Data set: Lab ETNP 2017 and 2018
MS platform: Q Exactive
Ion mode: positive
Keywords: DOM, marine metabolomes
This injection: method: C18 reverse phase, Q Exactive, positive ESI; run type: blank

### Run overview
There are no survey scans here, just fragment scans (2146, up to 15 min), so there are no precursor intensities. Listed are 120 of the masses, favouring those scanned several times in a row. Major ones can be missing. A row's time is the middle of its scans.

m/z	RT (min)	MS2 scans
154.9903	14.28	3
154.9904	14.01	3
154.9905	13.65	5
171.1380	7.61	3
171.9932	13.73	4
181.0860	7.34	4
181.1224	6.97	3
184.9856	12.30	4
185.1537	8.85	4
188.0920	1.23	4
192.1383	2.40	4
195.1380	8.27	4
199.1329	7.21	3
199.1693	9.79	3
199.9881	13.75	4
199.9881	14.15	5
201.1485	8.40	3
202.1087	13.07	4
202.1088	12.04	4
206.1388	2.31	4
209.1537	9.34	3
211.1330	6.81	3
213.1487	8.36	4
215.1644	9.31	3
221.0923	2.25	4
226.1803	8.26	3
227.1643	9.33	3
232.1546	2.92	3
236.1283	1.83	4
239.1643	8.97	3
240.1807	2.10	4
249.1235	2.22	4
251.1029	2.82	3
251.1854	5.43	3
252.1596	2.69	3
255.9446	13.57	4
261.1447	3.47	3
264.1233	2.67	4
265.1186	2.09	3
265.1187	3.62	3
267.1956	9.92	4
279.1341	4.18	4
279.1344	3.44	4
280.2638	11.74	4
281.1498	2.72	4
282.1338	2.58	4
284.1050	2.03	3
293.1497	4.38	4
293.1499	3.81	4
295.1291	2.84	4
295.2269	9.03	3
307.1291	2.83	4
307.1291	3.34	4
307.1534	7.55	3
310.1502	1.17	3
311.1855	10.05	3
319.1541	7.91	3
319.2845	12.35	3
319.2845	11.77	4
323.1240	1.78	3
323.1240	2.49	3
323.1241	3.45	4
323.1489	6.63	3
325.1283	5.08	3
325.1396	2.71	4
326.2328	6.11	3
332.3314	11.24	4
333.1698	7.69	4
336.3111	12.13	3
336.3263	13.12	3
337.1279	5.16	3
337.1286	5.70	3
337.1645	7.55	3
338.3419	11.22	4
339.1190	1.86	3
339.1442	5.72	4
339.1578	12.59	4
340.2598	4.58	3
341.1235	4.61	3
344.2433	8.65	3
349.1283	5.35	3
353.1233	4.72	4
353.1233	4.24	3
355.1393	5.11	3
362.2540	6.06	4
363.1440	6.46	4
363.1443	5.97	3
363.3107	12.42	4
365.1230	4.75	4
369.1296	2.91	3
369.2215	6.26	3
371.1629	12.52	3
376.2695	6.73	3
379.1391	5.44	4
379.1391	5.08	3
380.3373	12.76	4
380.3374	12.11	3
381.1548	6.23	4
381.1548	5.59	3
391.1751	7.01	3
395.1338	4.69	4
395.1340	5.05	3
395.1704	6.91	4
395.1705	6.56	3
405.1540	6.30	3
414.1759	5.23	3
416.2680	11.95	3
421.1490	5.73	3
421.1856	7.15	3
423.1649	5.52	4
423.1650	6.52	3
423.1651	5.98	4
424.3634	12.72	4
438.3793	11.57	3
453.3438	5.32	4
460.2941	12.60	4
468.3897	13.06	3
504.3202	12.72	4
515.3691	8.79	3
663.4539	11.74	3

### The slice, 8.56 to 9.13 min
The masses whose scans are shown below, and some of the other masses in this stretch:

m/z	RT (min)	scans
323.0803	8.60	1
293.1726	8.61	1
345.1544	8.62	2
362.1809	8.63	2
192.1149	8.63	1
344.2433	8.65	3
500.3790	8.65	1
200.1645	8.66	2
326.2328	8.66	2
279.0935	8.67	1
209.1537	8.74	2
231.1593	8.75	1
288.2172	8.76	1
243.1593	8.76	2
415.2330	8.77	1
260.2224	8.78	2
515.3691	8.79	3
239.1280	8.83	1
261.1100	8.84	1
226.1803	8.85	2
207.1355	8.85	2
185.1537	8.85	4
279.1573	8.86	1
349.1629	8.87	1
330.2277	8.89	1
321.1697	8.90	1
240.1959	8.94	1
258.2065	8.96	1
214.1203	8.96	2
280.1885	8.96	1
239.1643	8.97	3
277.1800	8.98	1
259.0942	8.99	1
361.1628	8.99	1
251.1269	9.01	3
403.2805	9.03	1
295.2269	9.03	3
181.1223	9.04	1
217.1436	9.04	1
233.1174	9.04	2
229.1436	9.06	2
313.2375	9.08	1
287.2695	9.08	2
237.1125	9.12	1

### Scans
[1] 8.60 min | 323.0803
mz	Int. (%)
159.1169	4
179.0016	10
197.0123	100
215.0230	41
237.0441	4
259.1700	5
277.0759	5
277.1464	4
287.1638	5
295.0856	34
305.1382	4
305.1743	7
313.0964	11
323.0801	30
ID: Likely metal adduct ion. A better scan would help confirm this. (p = 0.69)

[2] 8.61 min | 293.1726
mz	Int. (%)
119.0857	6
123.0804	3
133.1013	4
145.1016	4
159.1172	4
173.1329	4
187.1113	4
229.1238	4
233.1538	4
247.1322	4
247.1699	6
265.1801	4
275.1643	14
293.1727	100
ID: Tentative composition C15H26NaO4+. The call may need more than this one scan. (p = 0.66).
Peak formulas, by exact mass: m/z 293.1727 C15H26NaO4+ (precursor); m/z 233.1538 C15H21O2+; m/z 187.1113 C13H15O+; m/z 173.1329 C13H17+; m/z 159.1172 C12H15+; m/z 145.1016 C11H13+; m/z 133.1013 C10H13+; m/z 123.0804 C8H11O+; m/z 119.0857 C9H11+

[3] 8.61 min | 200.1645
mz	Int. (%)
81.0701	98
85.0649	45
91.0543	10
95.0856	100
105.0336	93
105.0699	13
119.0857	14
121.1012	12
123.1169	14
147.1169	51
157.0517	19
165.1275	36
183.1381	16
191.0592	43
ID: Composition C11H22NO2+; not identified further. (p = 0.99).
Peak formulas, by exact mass: m/z 183.1381 C11H19O2+; m/z 165.1275 C11H17O+; m/z 147.1169 C11H15+; m/z 123.1169 C9H15+; m/z 121.1012 C9H13+; m/z 119.0857 C9H11+; m/z 105.0699 C8H9+; m/z 95.0856 C7H11+; m/z 91.0543 C7H7+; m/z 85.0649 C5H9O+; m/z 81.0701 C6H9+

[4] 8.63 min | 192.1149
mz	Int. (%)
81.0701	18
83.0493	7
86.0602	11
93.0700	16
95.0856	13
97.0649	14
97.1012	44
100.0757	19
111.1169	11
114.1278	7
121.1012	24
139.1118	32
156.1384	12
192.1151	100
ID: Ion C9H19ClNO+, likely [M+H]+ of C9H18ClNO; structure open. (p = 0.78).
Chance of each structure for C9H18ClNO [M+H]+: 9-chlorononanamide, NC(=O)CCCCCCCCCl, p=44%; other, p=56%
Peak formulas, by exact mass: m/z 192.1151 C9H19ClNO+ (precursor); m/z 156.1384 C9H18NO+; m/z 114.1278 C7H16N+; m/z 111.1169 C8H15+; m/z 100.0757 C5H10NO+; m/z 97.1012 C7H13+; m/z 97.0649 C6H9O+; m/z 95.0856 C7H11+; m/z 93.0700 C7H9+; m/z 86.0602 C4H8NO+; m/z 83.0493 C5H7O+; m/z 81.0701 C6H9+

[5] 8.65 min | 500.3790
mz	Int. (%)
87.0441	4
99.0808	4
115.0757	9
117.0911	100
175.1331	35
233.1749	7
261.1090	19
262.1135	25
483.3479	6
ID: [M+NH4]+ of C24H50O9, probably PPG (8), CC(O)COC(C)COC(C)COC(C)COC(C)COC(C)COC(C)COC(C)CO. (p = 0.73).
Chance of each structure for C24H50O9 [M+NH4]+: PPG (8), CC(O)COC(C)COC(C)COC(C)COC(C)COC(C)COC(C)COC(C)CO, p=73%; OCCCOCCCOCCCOCCCOCCCOCCCOCCCOCCCO, p=5%; CC(O)COC(C)COC(C)COC(C)COCC(C)OCC(C)OCC(C)OCC(C)O, p=4%; other, p=18%
Peak formulas, by exact mass: m/z 233.1749 C12H25O4+; m/z 175.1331 C9H19O3+; m/z 117.0911 C6H13O2+; m/z 115.0757 C6H11O2+; m/z 99.0808 C6H11O+; m/z 87.0441 C4H7O2+

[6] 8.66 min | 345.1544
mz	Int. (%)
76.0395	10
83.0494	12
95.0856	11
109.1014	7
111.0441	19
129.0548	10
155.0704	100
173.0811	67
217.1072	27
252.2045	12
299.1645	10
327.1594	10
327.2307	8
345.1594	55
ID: The ion at 173.0811 would be the monomer if this is a proton-bound dimer. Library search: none. Candidate ion formulas, none certain: C16H25O8+, score 0.66. If right, neutral C16H24O8, [M+H]+. Assuming C16H25O8+: peaks explained: 217.1072 C10H17O5+, 173.0811 C8H13O4+, 155.0704 C8H11O3+, 129.0548 C6H9O3+, 111.0441 C6H7O2+, 109.1014 C8H13+, 95.0856 C7H11+, 83.0494 C5H7O+.

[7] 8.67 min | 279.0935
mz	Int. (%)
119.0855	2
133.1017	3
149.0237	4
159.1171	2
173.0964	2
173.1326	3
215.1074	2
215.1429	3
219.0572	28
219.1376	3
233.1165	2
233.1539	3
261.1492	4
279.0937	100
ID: Composition C18H16OP+; not identified further.

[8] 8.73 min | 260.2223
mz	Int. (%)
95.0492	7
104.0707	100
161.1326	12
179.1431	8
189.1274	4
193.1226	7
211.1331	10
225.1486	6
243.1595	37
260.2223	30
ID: Tentative composition C14H30NO3+. (p = 0.64).
Peak formulas, by exact mass: m/z 260.2223 C14H30NO3+ (precursor); m/z 179.1431 C12H19O+; m/z 161.1326 C12H17+; m/z 104.0707 C4H10NO2+; m/z 95.0492 C6H7O+

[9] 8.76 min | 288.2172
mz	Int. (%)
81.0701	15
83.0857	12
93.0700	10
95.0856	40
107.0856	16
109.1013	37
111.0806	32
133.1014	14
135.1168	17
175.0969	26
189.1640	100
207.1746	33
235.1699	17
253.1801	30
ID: Composition C15H30NO4+; not identified further. (p = 1.00).
Peak formulas, by exact mass: m/z 253.1801 C15H25O3+; m/z 235.1699 C15H23O2+; m/z 207.1746 C14H23O+; m/z 189.1640 C14H21+; m/z 175.0969 C8H15O4+; m/z 135.1168 C10H15+; m/z 133.1014 C10H13+; m/z 111.0806 C7H11O+; m/z 109.1013 C8H13+; m/z 107.0856 C8H11+; m/z 95.0856 C7H11+; m/z 93.0700 C7H9+; m/z 83.0857 C6H11+; m/z 81.0701 C6H9+

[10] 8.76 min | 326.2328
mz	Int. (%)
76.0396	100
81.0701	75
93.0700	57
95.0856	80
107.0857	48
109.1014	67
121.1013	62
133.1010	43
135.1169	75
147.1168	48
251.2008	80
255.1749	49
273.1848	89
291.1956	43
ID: Composition C18H32NO4+; not identified further. (p = 0.99).
Peak formulas, by exact mass: m/z 291.1956 C18H27O3+; m/z 273.1848 C18H25O2+; m/z 255.1749 C18H23O+; m/z 251.2008 C16H27O2+; m/z 147.1168 C11H15+; m/z 135.1169 C10H15+; m/z 133.1010 C10H13+; m/z 121.1013 C9H13+; m/z 109.1014 C8H13+; m/z 107.0857 C8H11+; m/z 95.0856 C7H11+; m/z 93.0700 C7H9+; m/z 81.0701 C6H9+; m/z 76.0396 C2H6NO2+

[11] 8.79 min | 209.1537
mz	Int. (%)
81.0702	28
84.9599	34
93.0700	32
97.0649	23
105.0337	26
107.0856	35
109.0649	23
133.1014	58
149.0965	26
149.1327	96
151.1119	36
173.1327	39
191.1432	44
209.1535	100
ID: Composition C13H21O2+; not identified further. (p = 1.00).
Peak formulas, by exact mass: m/z 209.1535 C13H21O2+ (precursor); m/z 191.1432 C13H19O+; m/z 173.1327 C13H17+; m/z 151.1119 C10H15O+; m/z 149.1327 C11H17+; m/z 149.0965 C10H13O+; m/z 133.1014 C10H13+; m/z 109.0649 C7H9O+; m/z 107.0856 C8H11+; m/z 105.0337 C7H5O+; m/z 97.0649 C6H9O+; m/z 93.0700 C7H9+; m/z 81.0702 C6H9+

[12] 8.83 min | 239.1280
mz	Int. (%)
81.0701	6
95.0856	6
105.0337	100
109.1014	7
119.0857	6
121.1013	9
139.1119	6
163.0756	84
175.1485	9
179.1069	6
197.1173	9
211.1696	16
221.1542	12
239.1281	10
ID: Ion C13H19O4+, likely [M+H]+ of C13H18O4; structure open. (p = 0.93). Class: Benzene and substituted derivatives.
Peak formulas, by exact mass: m/z 239.1281 C13H19O4+ (precursor); m/z 197.1173 C11H17O3+; m/z 179.1069 C11H15O2+; m/z 163.0756 C10H11O2+; m/z 139.1119 C9H15O+; m/z 121.1013 C9H13+; m/z 119.0857 C9H11+; m/z 109.1014 C8H13+; m/z 105.0337 C7H5O+; m/z 95.0856 C7H11+; m/z 81.0701 C6H9+

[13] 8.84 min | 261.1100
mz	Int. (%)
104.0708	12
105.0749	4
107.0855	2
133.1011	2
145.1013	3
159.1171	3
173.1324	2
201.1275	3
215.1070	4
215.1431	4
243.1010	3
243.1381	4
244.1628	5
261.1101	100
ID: Appears at about the same time as scan 12, and together they fit one molecule, C13H18O4, as [M+H]+ there and [M+Na]+ here. So this ion is probably C13H18NaO4+.
Peak formulas, by exact mass: m/z 261.1101 C13H18NaO4+ (precursor); m/z 159.1171 C12H15+; m/z 145.1013 C11H13+; m/z 133.1011 C10H13+; m/z 107.0855 C8H11+

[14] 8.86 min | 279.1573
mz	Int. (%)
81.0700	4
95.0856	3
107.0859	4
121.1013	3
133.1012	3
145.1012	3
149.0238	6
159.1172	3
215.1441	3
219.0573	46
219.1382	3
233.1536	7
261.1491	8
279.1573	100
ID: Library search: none. No formula scored well. Low-mass fragments fit 145.1012 C11H13+, 133.1012 C10H13+, 121.1013 C9H13+, 107.0859 C8H11+, 95.0856 C7H11+, 81.0700 C6H9+.

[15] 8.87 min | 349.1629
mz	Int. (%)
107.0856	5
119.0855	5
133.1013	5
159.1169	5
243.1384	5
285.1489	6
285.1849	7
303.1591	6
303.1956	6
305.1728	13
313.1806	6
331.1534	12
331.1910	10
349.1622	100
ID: Tentative composition C17H26NaO6+. A better scan would help confirm this. (p = 0.65).
Peak formulas, by exact mass: m/z 349.1622 C17H26NaO6+ (precursor); m/z 305.1728 C16H26NaO4+; m/z 243.1384 C16H19O2+; m/z 159.1169 C12H15+; m/z 133.1013 C10H13+; m/z 119.0855 C9H11+; m/z 107.0856 C8H11+

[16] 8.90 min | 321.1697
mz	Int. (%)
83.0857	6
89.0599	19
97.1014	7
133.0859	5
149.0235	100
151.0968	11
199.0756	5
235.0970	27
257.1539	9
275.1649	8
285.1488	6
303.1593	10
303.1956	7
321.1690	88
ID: Ion C18H25O5+, likely [M+H]+ of C18H24O5; structure open. A better scan would help confirm this. (p = 0.77).
Peak formulas, by exact mass: m/z 321.1690 C18H25O5+ (precursor); m/z 303.1593 C18H23O4+; m/z 285.1488 C18H21O3+; m/z 275.1649 C17H23O3+; m/z 257.1539 C17H21O2+; m/z 235.0970 C13H15O4+; m/z 151.0968 C6H15O4+; m/z 149.0235 C8H5O3+; m/z 97.1014 C7H13+; m/z 83.0857 C6H11+

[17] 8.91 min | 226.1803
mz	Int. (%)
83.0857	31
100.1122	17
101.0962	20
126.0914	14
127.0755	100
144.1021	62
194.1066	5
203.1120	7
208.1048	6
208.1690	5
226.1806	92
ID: Ion C13H24NO2+, likely [M+H]+ of C13H23NO2; structure open. (p = 0.96).
Peak formulas, by exact mass: m/z 226.1806 C13H24NO2+ (precursor); m/z 208.1690 C13H22NO+; m/z 144.1021 C7H14NO2+; m/z 127.0755 C7H11O2+; m/z 126.0914 C7H12NO+; m/z 101.0962 C6H13O+; m/z 100.1122 C6H14N+; m/z 83.0857 C6H11+

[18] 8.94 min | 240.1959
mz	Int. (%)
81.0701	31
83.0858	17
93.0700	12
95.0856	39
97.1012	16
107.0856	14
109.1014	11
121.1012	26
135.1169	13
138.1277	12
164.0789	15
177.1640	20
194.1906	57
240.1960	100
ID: Composition C14H26NO2+; not identified further. (p = 1.00).
Peak formulas, by exact mass: m/z 240.1960 C14H26NO2+ (precursor); m/z 194.1906 C13H24N+; m/z 177.1640 C13H21+; m/z 138.1277 C9H16N+; m/z 135.1169 C10H15+; m/z 121.1012 C9H13+; m/z 109.1014 C8H13+; m/z 107.0856 C8H11+; m/z 97.1012 C7H13+; m/z 95.0856 C7H11+; m/z 93.0700 C7H9+; m/z 83.0858 C6H11+; m/z 81.0701 C6H9+

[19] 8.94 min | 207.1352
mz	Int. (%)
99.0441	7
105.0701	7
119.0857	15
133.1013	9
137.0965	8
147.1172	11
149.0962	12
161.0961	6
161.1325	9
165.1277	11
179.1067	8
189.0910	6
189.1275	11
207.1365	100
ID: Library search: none. No formula scored well. Low-mass fragments fit 165.1277 C11H17O+, 149.0962 C10H13O+, 137.0965 C9H13O+, 133.1013 C10H13+, 99.0441 C5H7O2+.

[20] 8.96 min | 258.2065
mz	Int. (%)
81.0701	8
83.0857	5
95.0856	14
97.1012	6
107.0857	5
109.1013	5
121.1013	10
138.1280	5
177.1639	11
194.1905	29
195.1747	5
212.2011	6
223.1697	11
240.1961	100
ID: Ion C14H28NO3+, likely [M+H]+ of C14H27NO3; structure open. (p = 1.00). Class: Fatty Acyls.
Chance of each structure for C14H27NO3 [M+H]+: 14-amino-14-oxotetradecanoic acid, NC(=O)CCCCCCCCCCCCC(=O)O (in silico), p=12%; 14-amino-7-oxotetradecanoic acid, NCCCCCCCC(=O)CCCCCC(=O)O, p=6%; other, p=82%
Peak formulas, by exact mass: m/z 240.1961 C14H26NO2+; m/z 223.1697 C14H23O2+; m/z 212.2011 C13H26NO+; m/z 195.1747 C13H23O+; m/z 194.1905 C13H24N+; m/z 177.1639 C13H21+; m/z 138.1280 C9H16N+; m/z 121.1013 C9H13+; m/z 109.1013 C8H13+; m/z 107.0857 C8H11+; m/z 97.1012 C7H13+; m/z 95.0856 C7H11+; m/z 83.0857 C6H11+; m/z 81.0701 C6H9+

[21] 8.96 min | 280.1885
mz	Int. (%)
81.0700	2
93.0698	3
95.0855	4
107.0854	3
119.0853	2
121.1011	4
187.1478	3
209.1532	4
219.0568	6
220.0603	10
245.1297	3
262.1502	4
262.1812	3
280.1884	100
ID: Comes out with scan 20, and together they fit one molecule, C14H27NO3, as [M+H]+ there and [M+Na]+ here. So this ion is probably C14H27NNaO3+.
Peak formulas, by exact mass: m/z 280.1884 C14H27NNaO3+ (precursor); m/z 209.1532 C13H21O2+; m/z 187.1478 C14H19+; m/z 121.1011 C9H13+; m/z 119.0853 C9H11+; m/z 107.0854 C8H11+; m/z 95.0855 C7H11+; m/z 93.0698 C7H9+; m/z 81.0700 C6H9+

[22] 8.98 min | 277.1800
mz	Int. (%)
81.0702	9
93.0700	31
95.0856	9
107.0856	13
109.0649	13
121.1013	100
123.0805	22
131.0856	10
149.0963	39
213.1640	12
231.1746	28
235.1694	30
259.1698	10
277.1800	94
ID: Composition C17H25O3+; not identified further. (p = 0.99).
Peak formulas, by exact mass: m/z 277.1800 C17H25O3+ (precursor); m/z 259.1698 C17H23O2+; m/z 235.1694 C15H23O2+; m/z 231.1746 C16H23O+; m/z 213.1640 C16H21+; m/z 149.0963 C10H13O+; m/z 131.0856 C10H11+; m/z 123.0805 C8H11O+; m/z 121.1013 C9H13+; m/z 109.0649 C7H9O+; m/z 107.0856 C8H11+; m/z 95.0856 C7H11+; m/z 93.0700 C7H9+; m/z 81.0702 C6H9+

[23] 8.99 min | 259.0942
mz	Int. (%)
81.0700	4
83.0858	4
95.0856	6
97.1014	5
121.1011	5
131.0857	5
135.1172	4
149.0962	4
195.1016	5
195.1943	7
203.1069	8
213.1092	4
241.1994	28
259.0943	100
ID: Ion C13H16NaO4+, likely [M+Na]+ of C13H16O4; structure open. (p = 0.76).
Peak formulas, by exact mass: m/z 259.0943 C13H16NaO4+ (precursor); m/z 195.1016 C11H15O3+; m/z 149.0962 C10H13O+; m/z 135.1172 C10H15+; m/z 131.0857 C10H11+; m/z 121.1011 C9H13+; m/z 97.1014 C7H13+; m/z 95.0856 C7H11+; m/z 83.0858 C6H11+; m/z 81.0700 C6H9+

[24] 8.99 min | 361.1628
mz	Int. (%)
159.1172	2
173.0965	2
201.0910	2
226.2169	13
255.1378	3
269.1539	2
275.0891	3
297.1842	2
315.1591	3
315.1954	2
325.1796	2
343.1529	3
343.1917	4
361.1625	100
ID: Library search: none. No formula scored well. Losses from the precursor: H2O to 343.1529. Low-mass fragments fit 159.1172 C12H15+.

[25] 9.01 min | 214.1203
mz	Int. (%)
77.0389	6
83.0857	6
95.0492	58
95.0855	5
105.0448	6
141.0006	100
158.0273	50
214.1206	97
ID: Composition C12H17NNaO+; not identified further. Another ion of the same compound would help confirm this.

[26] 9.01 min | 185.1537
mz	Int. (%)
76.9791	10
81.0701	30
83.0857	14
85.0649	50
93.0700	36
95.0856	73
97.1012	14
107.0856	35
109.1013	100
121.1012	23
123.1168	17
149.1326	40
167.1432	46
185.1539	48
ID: Ion C11H21O2+, likely [M+H]+ of C11H20O2; structure open. (p = 0.89).
Peak formulas, by exact mass: m/z 185.1539 C11H21O2+ (precursor); m/z 167.1432 C11H19O+; m/z 149.1326 C11H17+; m/z 123.1168 C9H15+; m/z 121.1012 C9H13+; m/z 109.1013 C8H13+; m/z 107.0856 C8H11+; m/z 97.1012 C7H13+; m/z 95.0856 C7H11+; m/z 93.0700 C7H9+; m/z 85.0649 C5H9O+; m/z 83.0857 C6H11+; m/z 81.0701 C6H9+

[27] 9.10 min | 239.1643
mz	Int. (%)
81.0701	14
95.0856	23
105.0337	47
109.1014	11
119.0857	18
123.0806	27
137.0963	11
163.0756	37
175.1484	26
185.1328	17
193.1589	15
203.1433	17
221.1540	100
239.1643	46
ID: Composition C14H23O3+; not identified further. (p = 1.00).
Peak formulas, by exact mass: m/z 239.1643 C14H23O3+ (precursor); m/z 221.1540 C14H21O2+; m/z 203.1433 C14H19O+; m/z 193.1589 C13H21O+; m/z 185.1328 C14H17+; m/z 175.1484 C13H19+; m/z 137.0963 C9H13O+; m/z 123.0806 C8H11O+; m/z 119.0857 C9H11+; m/z 109.1014 C8H13+; m/z 105.0337 C7H5O+; m/z 95.0856 C7H11+; m/z 81.0701 C6H9+

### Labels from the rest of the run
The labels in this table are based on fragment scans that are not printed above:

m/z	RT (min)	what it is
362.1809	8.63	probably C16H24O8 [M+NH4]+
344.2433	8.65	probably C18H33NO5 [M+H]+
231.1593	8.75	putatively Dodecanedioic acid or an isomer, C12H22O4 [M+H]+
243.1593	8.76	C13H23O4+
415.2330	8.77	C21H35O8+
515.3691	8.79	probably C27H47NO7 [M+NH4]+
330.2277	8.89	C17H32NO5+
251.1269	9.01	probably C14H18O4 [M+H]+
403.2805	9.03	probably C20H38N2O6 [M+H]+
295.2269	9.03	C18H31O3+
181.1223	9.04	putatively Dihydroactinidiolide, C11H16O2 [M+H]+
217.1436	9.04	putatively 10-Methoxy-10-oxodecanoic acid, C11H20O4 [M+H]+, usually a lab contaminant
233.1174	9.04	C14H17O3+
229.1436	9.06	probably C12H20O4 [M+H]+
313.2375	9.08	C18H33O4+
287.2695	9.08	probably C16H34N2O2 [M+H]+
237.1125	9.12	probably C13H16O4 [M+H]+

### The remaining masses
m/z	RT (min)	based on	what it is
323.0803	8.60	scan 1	probably a metal adduct ion
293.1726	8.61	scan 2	tentatively C15H26NaO4+
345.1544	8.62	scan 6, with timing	probably [M+H]+ of the molecule that gives 362.1809 (C16H24O8)
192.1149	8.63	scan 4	probably C9H18ClNO [M+H]+
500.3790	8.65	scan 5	likely PPG (8), C24H50O9 [M+NH4]+, usually a lab contaminant
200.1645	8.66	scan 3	C11H22NO2+
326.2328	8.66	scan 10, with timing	probably [M+H-H2O]+ of the molecule that gives 344.2433 (C18H33NO5)
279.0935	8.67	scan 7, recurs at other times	probably C18H16OP+ (perhaps background, or a peak's tail)
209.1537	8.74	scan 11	C13H21O2+
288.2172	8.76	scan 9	C15H30NO4+
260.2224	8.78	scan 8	tentatively C14H30NO3+
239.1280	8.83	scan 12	probably C13H18O4 [M+H]+
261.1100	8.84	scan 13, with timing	probably [M+Na]+ of the molecule that gives 239.1280 (C13H18O4)
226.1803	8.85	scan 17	probably C13H23NO2 [M+H]+
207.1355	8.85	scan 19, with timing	probably [M+Na]+ of the molecule that gives 185.1537 (C11H20O2)
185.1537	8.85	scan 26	probably C11H20O2 [M+H]+
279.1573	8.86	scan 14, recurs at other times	no label (perhaps background, or a peak's tail)
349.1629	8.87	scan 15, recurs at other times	tentatively C17H26NaO6+ (perhaps background, or a peak's tail)
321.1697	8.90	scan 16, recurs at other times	probably C18H24O5 [M+H]+ (perhaps background, or a peak's tail)
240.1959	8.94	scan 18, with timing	probably [M+H-H2O]+ of the molecule that gives 258.2065 (C14H27NO3)
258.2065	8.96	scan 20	probably C14H27NO3 [M+H]+
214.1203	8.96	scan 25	probably C12H17NNaO+
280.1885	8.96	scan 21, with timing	probably [M+Na]+ of the molecule that gives 258.2065 (C14H27NO3)
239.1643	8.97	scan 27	C14H23O3+
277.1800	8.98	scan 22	C17H25O3+
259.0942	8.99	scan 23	probably C13H16O4 [M+Na]+
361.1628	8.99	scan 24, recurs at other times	no label (perhaps background, or a peak's tail)

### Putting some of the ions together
- At 8.63 min, 2 masses probably come from one molecule, C16H24O8: 362.1809 [M+NH4]+ and 345.1544 [M+H]+.
- At 8.65 min, 2 masses probably come from one molecule, C18H33NO5: 344.2433 [M+H]+ and 326.2328 [M+H-H2O]+.
- At 8.83 min, 2 masses probably come from one molecule, C13H18O4: 239.1280 [M+H]+ and 261.1100 [M+Na]+.
- At 8.85 min, 2 masses probably come from one molecule, C11H20O2: 185.1537 [M+H]+ and 207.1355 [M+Na]+.
- At 8.96 min, 3 masses probably come from one molecule, C14H27NO3: 258.2065 [M+H]+, 280.1885 [M+Na]+ and 240.1959 [M+H-H2O]+.